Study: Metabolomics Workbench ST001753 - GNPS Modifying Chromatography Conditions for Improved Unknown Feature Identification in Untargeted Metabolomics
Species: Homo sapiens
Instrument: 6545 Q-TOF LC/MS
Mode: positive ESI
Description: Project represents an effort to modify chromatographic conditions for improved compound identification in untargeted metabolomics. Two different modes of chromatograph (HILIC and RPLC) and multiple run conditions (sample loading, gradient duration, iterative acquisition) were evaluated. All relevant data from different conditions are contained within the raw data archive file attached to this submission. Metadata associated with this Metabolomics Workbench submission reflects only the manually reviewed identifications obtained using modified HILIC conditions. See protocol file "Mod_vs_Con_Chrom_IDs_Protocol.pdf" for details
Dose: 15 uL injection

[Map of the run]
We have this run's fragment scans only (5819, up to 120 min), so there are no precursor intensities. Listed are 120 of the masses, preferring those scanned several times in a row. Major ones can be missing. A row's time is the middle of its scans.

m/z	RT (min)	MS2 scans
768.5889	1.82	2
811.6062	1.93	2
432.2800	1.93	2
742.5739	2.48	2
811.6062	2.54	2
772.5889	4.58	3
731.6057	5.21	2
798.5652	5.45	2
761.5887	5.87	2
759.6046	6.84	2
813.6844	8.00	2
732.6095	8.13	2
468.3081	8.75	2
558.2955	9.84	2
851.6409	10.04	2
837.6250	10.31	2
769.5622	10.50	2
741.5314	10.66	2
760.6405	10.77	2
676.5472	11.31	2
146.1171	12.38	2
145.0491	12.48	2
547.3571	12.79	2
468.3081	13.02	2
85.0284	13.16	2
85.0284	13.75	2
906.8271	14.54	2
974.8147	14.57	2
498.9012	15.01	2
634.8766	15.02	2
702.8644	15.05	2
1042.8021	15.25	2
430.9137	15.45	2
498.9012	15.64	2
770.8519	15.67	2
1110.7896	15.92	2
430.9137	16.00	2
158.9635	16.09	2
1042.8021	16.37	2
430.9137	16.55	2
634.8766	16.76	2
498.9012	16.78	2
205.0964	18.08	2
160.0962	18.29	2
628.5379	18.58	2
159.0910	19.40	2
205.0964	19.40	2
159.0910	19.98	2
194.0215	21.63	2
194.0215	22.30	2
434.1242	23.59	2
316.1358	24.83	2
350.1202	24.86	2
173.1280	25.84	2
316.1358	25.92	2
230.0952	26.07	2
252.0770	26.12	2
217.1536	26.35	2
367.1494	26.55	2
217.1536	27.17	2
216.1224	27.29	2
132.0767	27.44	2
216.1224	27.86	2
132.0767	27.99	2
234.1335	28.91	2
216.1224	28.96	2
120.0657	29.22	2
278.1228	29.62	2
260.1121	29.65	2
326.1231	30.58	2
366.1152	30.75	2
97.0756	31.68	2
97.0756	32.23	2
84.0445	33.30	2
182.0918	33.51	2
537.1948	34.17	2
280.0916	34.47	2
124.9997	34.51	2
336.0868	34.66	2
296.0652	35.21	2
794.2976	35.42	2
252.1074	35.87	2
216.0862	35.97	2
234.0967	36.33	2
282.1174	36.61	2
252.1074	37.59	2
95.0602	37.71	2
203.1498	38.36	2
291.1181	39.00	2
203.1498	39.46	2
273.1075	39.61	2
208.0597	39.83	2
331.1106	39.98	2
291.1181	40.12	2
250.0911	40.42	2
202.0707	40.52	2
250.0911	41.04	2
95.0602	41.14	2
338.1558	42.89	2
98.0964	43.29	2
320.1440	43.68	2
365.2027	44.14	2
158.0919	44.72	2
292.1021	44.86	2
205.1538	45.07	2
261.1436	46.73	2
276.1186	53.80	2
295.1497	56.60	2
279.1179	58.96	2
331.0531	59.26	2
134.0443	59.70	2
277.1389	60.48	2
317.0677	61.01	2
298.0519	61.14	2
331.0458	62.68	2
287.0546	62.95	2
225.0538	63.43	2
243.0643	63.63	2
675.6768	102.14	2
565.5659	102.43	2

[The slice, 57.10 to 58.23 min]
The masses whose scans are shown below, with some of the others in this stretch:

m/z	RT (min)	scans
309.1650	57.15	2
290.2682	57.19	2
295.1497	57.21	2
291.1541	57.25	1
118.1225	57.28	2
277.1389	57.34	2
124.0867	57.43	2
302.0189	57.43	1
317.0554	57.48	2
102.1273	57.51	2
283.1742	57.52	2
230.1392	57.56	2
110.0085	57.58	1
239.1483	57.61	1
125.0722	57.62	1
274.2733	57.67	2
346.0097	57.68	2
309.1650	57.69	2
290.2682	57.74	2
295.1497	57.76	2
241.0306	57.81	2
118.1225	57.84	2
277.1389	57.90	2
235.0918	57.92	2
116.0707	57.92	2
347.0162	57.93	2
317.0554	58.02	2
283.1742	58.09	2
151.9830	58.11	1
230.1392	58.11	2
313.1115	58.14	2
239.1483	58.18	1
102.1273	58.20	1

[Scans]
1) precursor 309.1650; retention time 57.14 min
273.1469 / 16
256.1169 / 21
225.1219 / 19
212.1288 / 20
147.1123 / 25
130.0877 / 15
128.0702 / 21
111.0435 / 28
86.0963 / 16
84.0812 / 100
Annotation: Likely formula C12H24N2O7 ([M+H]+, ion C12H25N2O7+).
Peak formulas, by exact mass: 256.1169 C12H18NO5+ loss of 2 H2O + NH3; 225.1219 C11H17N2O3+; 212.1288 C11H18NO3+; 147.1123 C6H15N2O2+ loss of C6H10O5; 128.0702 C6H10NO2+ loss of C6H15NO5; 111.0435 C6H7O2+; 86.0963 C5H12N+; 84.0812 C5H10N+
Structure candidates for C12H24N2O7 [M+H]+, most likely first: fructosyl-lysine, NC(CCCCNCC(=O)C(O)C(O)C(O)CO)C(=O)O: 0.27; NCCCCC(NCC1(O)OC(CO)C(O)C1O)C(=O)O: 0.06; NC(CCCCNC1(CO)OC(CO)C(O)C1O)C(=O)O: 0.04; NC(CCCCNCC1(O)OCC(O)C(O)C1O)C(=O)O: 0.04; NCCCCC(NCC(=O)C(O)C(O)C(O)CO)C(=O)O: 0.03; none of these: 0.56

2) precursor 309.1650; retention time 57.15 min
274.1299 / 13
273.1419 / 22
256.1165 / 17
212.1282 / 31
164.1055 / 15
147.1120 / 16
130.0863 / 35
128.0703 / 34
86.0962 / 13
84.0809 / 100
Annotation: Tentatively fructosyl-lysine, NC(CCCCNCC(=O)C(O)C(O)C(O)CO)C(=O)O or a related isomer (C12H24N2O7, [M+H]+).
Peak formulas, by exact mass: 274.1299 C12H20NO6+ loss of H2O + NH3; 256.1165 C12H18NO5+ loss of 2 H2O + NH3; 212.1282 C11H18NO3+; 147.1120 C6H15N2O2+ loss of C6H10O5; 130.0863 C6H12NO2+ loss of C6H13NO5; 128.0703 C6H10NO2+ loss of C6H15NO5; 86.0962 C5H12N+; 84.0809 C5H10N+
Structure candidates for C12H24N2O7 [M+H]+, most likely first: fructosyl-lysine, NC(CCCCNCC(=O)C(O)C(O)C(O)CO)C(=O)O: 0.40; none of these: 0.60

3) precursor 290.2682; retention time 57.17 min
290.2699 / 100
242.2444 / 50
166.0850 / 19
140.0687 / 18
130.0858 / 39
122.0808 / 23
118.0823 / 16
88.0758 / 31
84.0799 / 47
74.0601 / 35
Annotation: Best ion formula, uncertain: C16H36NO3+.

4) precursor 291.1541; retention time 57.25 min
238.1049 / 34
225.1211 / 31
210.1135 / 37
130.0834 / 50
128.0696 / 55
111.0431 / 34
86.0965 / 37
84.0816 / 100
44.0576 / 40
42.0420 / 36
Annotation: Ion formula C12H23N2O6+; adduct and structure open.
Peak formulas, by exact mass: 210.1135 C11H16NO3+; 128.0696 C6H10NO2+ loss of C6H13NO4; 111.0431 C6H7O2+ loss of C6H16N2O4; 86.0965 C5H12N+; 84.0816 C5H10N+

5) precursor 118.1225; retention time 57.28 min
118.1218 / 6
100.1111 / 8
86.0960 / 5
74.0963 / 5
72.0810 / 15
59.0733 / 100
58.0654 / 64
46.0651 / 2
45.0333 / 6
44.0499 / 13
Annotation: [M+H]+ of C6H15NO, probably N,N-Diethylethanolamine, CCN(CC)CCO.
Peak formulas, by exact mass: 118.1218 C6H16NO+ (precursor); 100.1111 C6H14N+ loss of H2O; 86.0960 C5H12N+ loss of CH4O; 74.0963 C4H12N+ loss of C2H4O; 72.0810 C4H10N+ loss of C2H6O; 58.0654 C3H8N+ loss of C3H8O; 45.0333 C2H5O+ loss of C4H11N; 44.0499 C2H6N+ loss of C4H10O
Structure candidates for C6H15NO [M+H]+, most likely first: N,N-Diethylethanolamine, CCN(CC)CCO: 0.80; none of these: 0.20

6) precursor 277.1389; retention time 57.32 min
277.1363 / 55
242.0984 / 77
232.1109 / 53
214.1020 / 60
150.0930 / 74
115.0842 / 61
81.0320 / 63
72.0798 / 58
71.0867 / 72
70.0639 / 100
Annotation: Fragments with one fitting formula: 72.0798 C4H10N+, 70.0639 C4H8N+. No confident formula. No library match.

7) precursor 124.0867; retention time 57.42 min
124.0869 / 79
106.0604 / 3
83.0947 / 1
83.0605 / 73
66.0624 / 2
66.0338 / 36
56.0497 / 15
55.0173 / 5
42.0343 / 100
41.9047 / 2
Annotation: Ion formula C6H10N3+; adduct and structure open.
Peak formulas, by exact mass: 124.0869 C6H10N3+ (precursor); 83.0605 C4H7N2+ loss of C2H3N; 66.0338 C4H4N+ loss of C2H6N2; 56.0497 C3H6N+ loss of C3H4N2; 42.0343 C2H4N+ loss of C4H6N2

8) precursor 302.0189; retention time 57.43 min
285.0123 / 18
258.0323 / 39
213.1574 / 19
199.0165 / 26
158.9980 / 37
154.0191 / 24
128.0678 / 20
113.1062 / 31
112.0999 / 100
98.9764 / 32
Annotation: No confident formula. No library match.

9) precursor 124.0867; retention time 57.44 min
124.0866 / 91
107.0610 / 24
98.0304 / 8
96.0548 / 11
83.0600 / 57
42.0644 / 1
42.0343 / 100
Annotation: Ion formula C6H10N3+; adduct and structure open.
Peak formulas, by exact mass: 124.0866 C6H10N3+ (precursor); 107.0610 C6H7N2+ loss of NH3; 96.0548 C4H6N3+ loss of C2H4; 83.0600 C4H7N2+ loss of C2H3N; 42.0343 C2H4N+ loss of C4H6N2

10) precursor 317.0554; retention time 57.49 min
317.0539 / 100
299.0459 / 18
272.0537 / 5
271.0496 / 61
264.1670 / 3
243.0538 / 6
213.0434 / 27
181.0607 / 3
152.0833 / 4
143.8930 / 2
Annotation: Losses from the precursor: H2O to 299.0459, CH2O2 to 271.0496, C2H2O3 to 243.0538. Tentative formulas, best first: C10H13N4O6S+ 0.15. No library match.

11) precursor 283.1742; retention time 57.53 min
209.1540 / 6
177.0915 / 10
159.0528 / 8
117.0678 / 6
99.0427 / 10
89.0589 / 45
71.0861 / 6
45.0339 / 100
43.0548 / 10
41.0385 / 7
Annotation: [M+H]+ of C12H26O7; best candidate, uncertain: Hexaethylene glycol, OCCOCCOCCOCCOCCOCCO.
Peak formulas, by exact mass: 89.0589 C4H9O2+ loss of C8H18O5; 71.0861 C5H11+; 45.0339 C2H5O+; 43.0548 C3H7+; 41.0385 C3H5+
Structure candidates for C12H26O7 [M+H]+, most likely first: Hexaethylene glycol, OCCOCCOCCOCCOCCOCCO: 0.66; none of these: 0.34

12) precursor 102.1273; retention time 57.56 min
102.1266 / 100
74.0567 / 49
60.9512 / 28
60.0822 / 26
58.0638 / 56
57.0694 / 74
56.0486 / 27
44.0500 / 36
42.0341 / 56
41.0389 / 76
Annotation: [M+H]+ of C6H15N; best candidate, uncertain: N,N-dimethylbutylamine, CCCCN(C)C.

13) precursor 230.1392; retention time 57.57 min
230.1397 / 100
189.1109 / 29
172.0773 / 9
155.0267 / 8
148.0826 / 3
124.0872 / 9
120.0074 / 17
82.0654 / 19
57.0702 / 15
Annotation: Ion formula C12H16N5+; adduct and structure open. A better scan would help confirm this.

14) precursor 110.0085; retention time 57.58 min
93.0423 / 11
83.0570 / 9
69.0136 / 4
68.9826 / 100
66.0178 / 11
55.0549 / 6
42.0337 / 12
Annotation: Losses from the precursor: CO2 to 66.0178. No confident formula. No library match.

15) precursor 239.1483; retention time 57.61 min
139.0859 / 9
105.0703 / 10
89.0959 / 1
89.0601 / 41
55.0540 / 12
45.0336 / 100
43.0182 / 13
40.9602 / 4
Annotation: [M+H]+ of C10H22O6; best candidate, uncertain: pentaethylene glycol, OCCOCCOCCOCCOCCO.
Peak formulas, by exact mass: 105.0703 C8H9+; 89.0601 C4H9O2+ loss of C6H14O4; 55.0540 C4H7+; 45.0336 C2H5O+ loss of C8H18O5; 43.0182 C2H3O+
Structure candidates for C10H22O6 [M+H]+, most likely first: pentaethylene glycol, OCCOCCOCCOCCOCCO: 0.51; none of these: 0.49

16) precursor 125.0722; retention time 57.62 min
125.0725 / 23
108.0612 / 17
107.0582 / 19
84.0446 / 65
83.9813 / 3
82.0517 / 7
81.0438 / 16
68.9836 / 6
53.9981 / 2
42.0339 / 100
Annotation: Ion formula C6H9N2O+; adduct and structure open.
Peak formulas, by exact mass: 84.0446 C4H6NO+ loss of C2H3N; 81.0438 C4H5N2+ loss of C2H4O; 42.0339 C2H4N+ loss of C4H5NO

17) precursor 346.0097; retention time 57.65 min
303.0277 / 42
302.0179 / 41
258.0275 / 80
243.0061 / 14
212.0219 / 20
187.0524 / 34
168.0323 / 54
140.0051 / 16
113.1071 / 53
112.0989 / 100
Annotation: Fragments with one fitting formula: 113.1071 C6H13N2+. No confident formula. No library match.

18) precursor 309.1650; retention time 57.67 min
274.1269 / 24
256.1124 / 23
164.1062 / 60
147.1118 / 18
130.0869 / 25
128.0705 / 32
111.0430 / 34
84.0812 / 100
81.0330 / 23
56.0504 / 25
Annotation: [M+H]+ of C12H24N2O7; best candidate, uncertain: fructosyl-lysine, NC(CCCCNCC(=O)C(O)C(O)C(O)CO)C(=O)O.
Peak formulas, by exact mass: 274.1269 C12H20NO6+ loss of H2O + NH3; 164.1062 C10H14NO+; 147.1118 C6H15N2O2+ loss of C6H10O5; 130.0869 C6H12NO2+ loss of C6H13NO5; 128.0705 C6H10NO2+ loss of C6H15NO5; 111.0430 C6H7O2+; 84.0812 C5H10N+; 81.0330 C5H5O+; 56.0504 C3H6N+
Structure candidates for C12H24N2O7 [M+H]+, most likely first: fructosyl-lysine, NC(CCCCNCC(=O)C(O)C(O)C(O)CO)C(=O)O: 0.58; none of these: 0.42

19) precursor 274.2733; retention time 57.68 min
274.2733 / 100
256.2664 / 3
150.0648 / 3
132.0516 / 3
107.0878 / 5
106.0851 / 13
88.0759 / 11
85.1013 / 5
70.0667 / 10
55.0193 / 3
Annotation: Likely formula C16H35NO2 ([M+H]+, ion C16H36NO2+).

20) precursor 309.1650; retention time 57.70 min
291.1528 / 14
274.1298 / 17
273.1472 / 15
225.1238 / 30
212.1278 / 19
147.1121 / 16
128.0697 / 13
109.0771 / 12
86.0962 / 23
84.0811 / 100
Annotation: Likely formula C12H24N2O7 ([M+H]+, ion C12H25N2O7+).
Peak formulas, by exact mass: 291.1528 C12H23N2O6+ loss of H2O; 274.1298 C12H20NO6+ loss of H2O + NH3; 225.1238 C11H17N2O3+; 212.1278 C11H18NO3+; 147.1121 C6H15N2O2+ loss of C6H10O5; 128.0697 C6H10NO2+ loss of C6H15NO5; 109.0771 C6H9N2+; 86.0962 C5H12N+; 84.0811 C5H10N+
Structure candidates for C12H24N2O7 [M+H]+, most likely first: fructosyl-lysine, NC(CCCCNCC(=O)C(O)C(O)C(O)CO)C(=O)O: 0.45; NCCCCC(NCC(=O)C(O)C(O)C(O)CO)C(=O)O: 0.05; NCCCCC(NCC1(O)OC(CO)C(O)C1O)C(=O)O: 0.04; 8,12-diamino-1,2,3,4,5-pentahydroxydodecane-6,7-dione, NCCCCC(N)C(=O)C(=O)C(O)C(O)C(O)C(O)CO: 0.04; NCCCCC(N)C(=O)OC(C=O)C(O)C(O)C(O)CO: 0.03; none of these: 0.39

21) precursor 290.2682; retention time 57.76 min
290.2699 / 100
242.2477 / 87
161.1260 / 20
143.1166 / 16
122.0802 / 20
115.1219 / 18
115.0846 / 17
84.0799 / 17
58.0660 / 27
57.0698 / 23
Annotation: Best ion formula, uncertain: C16H36NO3+.
Peak formulas, by exact mass: 290.2699 C16H36NO3+ (precursor); 242.2477 C15H32NO+ loss of CH4O2; 122.0802 C4H12NO3+ loss of C12H24; 84.0799 C5H10N+; 58.0660 C3H8N+; 57.0698 C4H9+
Structure candidates, most likely first: hydroxyhexadecanoate, CCCCCCCCCCCCCCC(O)C(=O)O as [M+NH4]+: 0.19; 16-hydroxypalmitic acid, O=C(O)CCCCCCCCCCCCCCCO as [M+NH4]+: 0.09; N,N-bis(2-hydroxyethyl)dodecan-1-amine oxide, CCCCCCCCCCCC[N+]([O-])(CCO)CCO as [M+H]+: 0.05; none of these: 0.67

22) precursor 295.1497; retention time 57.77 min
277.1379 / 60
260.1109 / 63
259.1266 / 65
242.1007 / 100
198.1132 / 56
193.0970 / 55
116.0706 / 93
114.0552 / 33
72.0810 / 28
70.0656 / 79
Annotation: Likely formula C11H22N2O7 ([M+H]+, ion C11H23N2O7+). Likely class: Carboxylic acids and derivatives.
Peak formulas, by exact mass: 277.1379 C11H21N2O6+ loss of H2O; 260.1109 C11H18NO6+ loss of H2O + NH3; 242.1007 C11H16NO5+ loss of 2 H2O + NH3; 198.1132 C10H16NO3+; 193.0970 C10H13N2O2+; 116.0706 C5H10NO2+ loss of C6H13NO5; 114.0552 C5H8NO2+ loss of C6H15NO5; 72.0810 C4H10N+; 70.0656 C4H8N+
Structure candidates for C11H22N2O7 [M+H]+, most likely first: NCCCC(NCC(=O)C(O)C(O)C(O)CO)C(=O)O: 0.15; NC(CCCNCC(=O)C(O)C(O)C(O)CO)C(=O)O (in silico): 0.12; NC(CCCNCC1(O)OCC(O)C(O)C1O)C(=O)O: 0.04; none of these: 0.69

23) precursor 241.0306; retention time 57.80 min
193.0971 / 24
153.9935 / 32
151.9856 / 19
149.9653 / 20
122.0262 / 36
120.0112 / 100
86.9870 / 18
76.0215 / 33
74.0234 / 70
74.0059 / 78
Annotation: [M+H]+ of C6H12N2O4S2, probably Cystine, NC(CSSCC(N)C(=O)O)C(=O)O.
Peak formulas, by exact mass: 122.0262 C3H8NO2S+ loss of C3H5NO2S; 120.0112 C3H6NO2S+ loss of C3H7NO2S; 76.0215 C2H6NS+ loss of C4H7NO4S; 74.0234 C2H4NO2+ loss of C4H9NO2S2; 74.0059 C2H4NS+ loss of C4H9NO4S
Structure candidates for C6H12N2O4S2 [M+H]+, most likely first: Cystine, NC(CSSCC(N)C(=O)O)C(=O)O: 0.79; none of these: 0.21

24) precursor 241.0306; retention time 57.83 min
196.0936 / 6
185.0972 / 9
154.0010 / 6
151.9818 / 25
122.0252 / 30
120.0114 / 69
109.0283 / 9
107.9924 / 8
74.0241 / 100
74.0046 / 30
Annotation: C6H12N2O4S2, seen as [M+H]+. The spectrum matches Cystine, NC(CSSCC(N)C(=O)O)C(=O)O (MSI level 2). A positional isomer or stereoisomer could give the same spectrum.
Peak formulas, by exact mass: 120.0114 C3H6NO2S+ loss of C3H7NO2S; 74.0241 C2H4NO2+ loss of C4H9NO2S2

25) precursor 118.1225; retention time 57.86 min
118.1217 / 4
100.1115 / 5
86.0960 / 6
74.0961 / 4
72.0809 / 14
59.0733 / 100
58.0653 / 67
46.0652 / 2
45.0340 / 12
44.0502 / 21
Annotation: [M+H]+ of C6H15NO, probably N,N-Diethylethanolamine, CCN(CC)CCO. Likely class: Organonitrogen compounds.
Peak formulas, by exact mass: 118.1217 C6H16NO+ (precursor); 100.1115 C6H14N+ loss of H2O; 86.0960 C5H12N+ loss of CH4O; 72.0809 C4H10N+ loss of C2H6O; 58.0653 C3H8N+ loss of C3H8O; 45.0340 C2H5O+ loss of C4H11N; 44.0502 C2H6N+ loss of C4H10O
Structure candidates for C6H15NO [M+H]+, most likely first: N,N-Diethylethanolamine, CCN(CC)CCO: 0.80; none of these: 0.20

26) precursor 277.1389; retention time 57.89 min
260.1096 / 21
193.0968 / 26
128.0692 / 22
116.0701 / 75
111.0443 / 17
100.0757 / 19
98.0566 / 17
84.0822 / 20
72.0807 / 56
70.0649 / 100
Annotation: Ion formula C11H21N2O6+; adduct and structure open.
Peak formulas, by exact mass: 193.0968 C10H13N2O2+; 116.0701 C5H10NO2+ loss of C6H11NO4; 111.0443 C6H7O2+ loss of C5H14N2O4; 100.0757 C5H10NO+ loss of C6H11NO5; 72.0807 C4H10N+; 70.0649 C4H8N+
Structure candidates for C11H22N2O7 [M+H-H2O]+, most likely first: NCCCC(NCC(=O)C(O)C(O)C(O)CO)C(=O)O: 0.21; NC(CCCNCC(=O)C(O)C(O)C(O)CO)C(=O)O (in silico): 0.04; NC(CCCNCC1(O)OCC(O)C(O)C1O)C(=O)O: 0.03; none of these: 0.72

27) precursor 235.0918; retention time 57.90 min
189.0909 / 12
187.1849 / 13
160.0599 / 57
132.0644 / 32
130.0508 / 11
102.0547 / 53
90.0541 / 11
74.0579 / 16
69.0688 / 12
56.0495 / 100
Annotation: [M+H]+ of C8H14N2O6; best candidate, uncertain: Ethylenediaminetriacetic acid, O=C(O)CNCCN(CC(=O)O)CC(=O)O. Likely class: Carboxylic acids and derivatives.
Peak formulas, by exact mass: 160.0599 C6H10NO4+ loss of C2H5NO2; 132.0644 C5H10NO3+ loss of C3H5NO3; 130.0508 C5H8NO3+ loss of C3H7NO3; 102.0547 C4H8NO2+ loss of C4H7NO4; 90.0541 C3H8NO2+ loss of C5H7NO4; 69.0688 C5H9+ loss of C3H6N2O6; 56.0495 C3H6N+ loss of C5H9NO6
Structure candidates for C8H14N2O6 [M+H]+, most likely first: Ethylenediaminetriacetic acid, O=C(O)CNCCN(CC(=O)O)CC(=O)O: 0.67; none of these: 0.33

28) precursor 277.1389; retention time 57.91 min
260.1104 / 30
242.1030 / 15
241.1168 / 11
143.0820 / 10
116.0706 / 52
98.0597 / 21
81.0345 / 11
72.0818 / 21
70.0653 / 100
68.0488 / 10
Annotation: Ion formula C11H21N2O6+; adduct and structure open.
Peak formulas, by exact mass: 242.1030 C11H16NO5+ loss of H2O + NH3; 241.1168 C11H17N2O4+ loss of 2 H2O; 143.0820 C6H11N2O2+ loss of C5H10O4; 116.0706 C5H10NO2+ loss of C6H11NO4; 98.0597 C5H8NO+ loss of C6H13NO5; 81.0345 C5H5O+ loss of C6H16N2O5; 72.0818 C4H10N+; 70.0653 C4H8N+; 68.0488 C4H6N+

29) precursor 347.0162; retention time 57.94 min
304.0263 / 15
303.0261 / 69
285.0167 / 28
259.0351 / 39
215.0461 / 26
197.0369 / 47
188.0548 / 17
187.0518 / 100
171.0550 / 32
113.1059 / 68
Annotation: Best ion formula, uncertain: C17H8NaO7+. A better scan would help confirm this.

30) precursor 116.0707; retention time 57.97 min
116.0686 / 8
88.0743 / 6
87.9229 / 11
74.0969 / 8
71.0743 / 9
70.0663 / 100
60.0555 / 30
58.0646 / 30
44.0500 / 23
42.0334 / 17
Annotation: Ion formula C5H10NO2+; adduct and structure open. A better scan would help confirm this.

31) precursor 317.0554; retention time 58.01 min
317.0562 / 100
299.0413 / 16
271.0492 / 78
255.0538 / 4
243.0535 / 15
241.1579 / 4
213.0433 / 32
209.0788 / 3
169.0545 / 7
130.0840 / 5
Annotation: Losses from the precursor: CH2O2 to 271.0492. Tentative formulas, best first: C12H15Cl2N4O2+ 0.28. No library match.

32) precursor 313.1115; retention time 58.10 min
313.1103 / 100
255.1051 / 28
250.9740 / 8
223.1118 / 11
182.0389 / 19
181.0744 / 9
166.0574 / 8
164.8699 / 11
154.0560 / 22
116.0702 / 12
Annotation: Best ion formula, uncertain: C10H18N4NaO6+. A better scan would help confirm this.

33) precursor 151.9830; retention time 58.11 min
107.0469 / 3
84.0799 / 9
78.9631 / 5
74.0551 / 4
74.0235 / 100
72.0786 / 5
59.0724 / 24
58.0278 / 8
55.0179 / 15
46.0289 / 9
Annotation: Tentative formulas, best first: C3H6NO2S2+ 0.80. If C3H6NO2S2+: fragment formulas: 74.0235 C2H4NO2+, 58.0278 C2H4NO+, 55.0179 C3H3O+, 46.0289 CH4NO+. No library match.

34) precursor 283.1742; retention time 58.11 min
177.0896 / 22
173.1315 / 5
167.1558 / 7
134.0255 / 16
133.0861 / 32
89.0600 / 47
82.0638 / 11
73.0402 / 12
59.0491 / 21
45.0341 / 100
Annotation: [M+H]+ of C12H26O7; best candidate, uncertain: Hexaethylene glycol, OCCOCCOCCOCCOCCOCCO.
Peak formulas, by exact mass: 133.0861 C6H13O3+ loss of C6H14O4; 89.0600 C4H9O2+ loss of C8H18O5; 59.0491 C3H7O+; 45.0341 C2H5O+
Structure candidates for C12H26O7 [M+H]+, most likely first: Hexaethylene glycol, OCCOCCOCCOCCOCCOCCO: 0.67; none of these: 0.33

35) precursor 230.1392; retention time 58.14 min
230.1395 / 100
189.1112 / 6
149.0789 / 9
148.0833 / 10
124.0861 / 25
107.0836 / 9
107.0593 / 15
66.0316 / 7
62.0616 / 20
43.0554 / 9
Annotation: Ion formula C12H16N5+; adduct and structure open. A better scan would help confirm this.

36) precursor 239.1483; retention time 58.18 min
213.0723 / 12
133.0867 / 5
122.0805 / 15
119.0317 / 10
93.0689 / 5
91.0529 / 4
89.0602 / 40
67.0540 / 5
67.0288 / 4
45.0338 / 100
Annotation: Likely pentaethylene glycol, OCCOCCOCCOCCOCCO or a close isomer (C10H22O6, [M+H]+).
Peak formulas, by exact mass: 133.0867 C6H13O3+ loss of C4H10O3; 93.0689 C7H9+; 89.0602 C4H9O2+ loss of C6H14O4; 67.0540 C5H7+; 45.0338 C2H5O+ loss of C8H18O5
Structure candidates for C10H22O6 [M+H]+, most likely first: pentaethylene glycol, OCCOCCOCCOCCOCCO: 0.37; none of these: 0.63

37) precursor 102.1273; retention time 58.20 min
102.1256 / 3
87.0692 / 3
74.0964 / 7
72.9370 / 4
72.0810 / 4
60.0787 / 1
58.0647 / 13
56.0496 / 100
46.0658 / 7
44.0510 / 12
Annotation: Likely formula C6H15N ([M+H]+, ion C6H16N+).

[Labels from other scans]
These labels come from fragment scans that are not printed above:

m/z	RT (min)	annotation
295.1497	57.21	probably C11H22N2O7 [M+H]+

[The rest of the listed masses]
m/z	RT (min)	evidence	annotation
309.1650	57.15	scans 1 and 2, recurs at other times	tentatively fructosyl-lysine or an isomer, C12H24N2O7 [M+H]+ (perhaps background, or a peak's tail)
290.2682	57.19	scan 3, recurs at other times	tentatively C16H36NO3+ (perhaps background, or a peak's tail)
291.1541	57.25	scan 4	C12H23N2O6+
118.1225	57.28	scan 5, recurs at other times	likely N,N-Diethylethanolamine, C6H15NO [M+H]+, usually a lab contaminant (perhaps background, or a peak's tail)
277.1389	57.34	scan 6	unknown
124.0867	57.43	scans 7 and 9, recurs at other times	C6H10N3+ (perhaps background, or a peak's tail)
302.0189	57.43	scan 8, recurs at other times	unknown (perhaps background, or a peak's tail)
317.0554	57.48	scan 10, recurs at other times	unknown (perhaps background, or a peak's tail)
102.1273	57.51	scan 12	tentatively N,N-dimethylbutylamine, C6H15N [M+H]+
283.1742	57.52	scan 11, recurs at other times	tentatively Hexaethylene glycol, C12H26O7 [M+H]+, usually a lab contaminant (perhaps background, or a peak's tail)
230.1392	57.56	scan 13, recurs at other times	probably C12H16N5+ (perhaps background, or a peak's tail)
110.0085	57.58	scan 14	unknown
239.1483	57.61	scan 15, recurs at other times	tentatively pentaethylene glycol, C10H22O6 [M+H]+, usually a lab contaminant (perhaps background, or a peak's tail)
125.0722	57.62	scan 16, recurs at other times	C6H9N2O+ (perhaps background, or a peak's tail)
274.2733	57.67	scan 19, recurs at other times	probably C16H35NO2 [M+H]+ (perhaps background, or a peak's tail)
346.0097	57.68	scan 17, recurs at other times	unknown (perhaps background, or a peak's tail)
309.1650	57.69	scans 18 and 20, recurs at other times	tentatively fructosyl-lysine, C12H24N2O7 [M+H]+ (perhaps background, or a peak's tail)
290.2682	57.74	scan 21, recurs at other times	tentatively C16H36NO3+ (perhaps background, or a peak's tail)
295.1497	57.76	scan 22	probably C11H22N2O7 [M+H]+
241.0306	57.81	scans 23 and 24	likely Cystine, C6H12N2O4S2 [M+H]+
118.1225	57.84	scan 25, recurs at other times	likely N,N-Diethylethanolamine, C6H15NO [M+H]+, usually a lab contaminant (perhaps background, or a peak's tail)
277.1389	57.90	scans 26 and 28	C11H21N2O6+
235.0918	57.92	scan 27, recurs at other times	tentatively Ethylenediaminetriacetic acid, C8H14N2O6 [M+H]+ (perhaps background, or a peak's tail)
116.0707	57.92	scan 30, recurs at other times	probably C5H10NO2+ (perhaps background, or a peak's tail)
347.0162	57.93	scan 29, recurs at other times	tentatively C17H8NaO7+ (perhaps background, or a peak's tail)
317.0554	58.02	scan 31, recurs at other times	unknown (perhaps background, or a peak's tail)
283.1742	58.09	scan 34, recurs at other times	tentatively Hexaethylene glycol, C12H26O7 [M+H]+, usually a lab contaminant (perhaps background, or a peak's tail)
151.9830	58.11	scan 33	unknown
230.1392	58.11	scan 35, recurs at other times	probably C12H16N5+ (perhaps background, or a peak's tail)
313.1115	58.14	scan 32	tentatively C10H18N4NaO6+
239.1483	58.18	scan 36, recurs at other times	likely pentaethylene glycol or an isomer, C10H22O6 [M+H]+, usually a lab contaminant (perhaps background, or a peak's tail)
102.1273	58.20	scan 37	probably C6H15N [M+H]+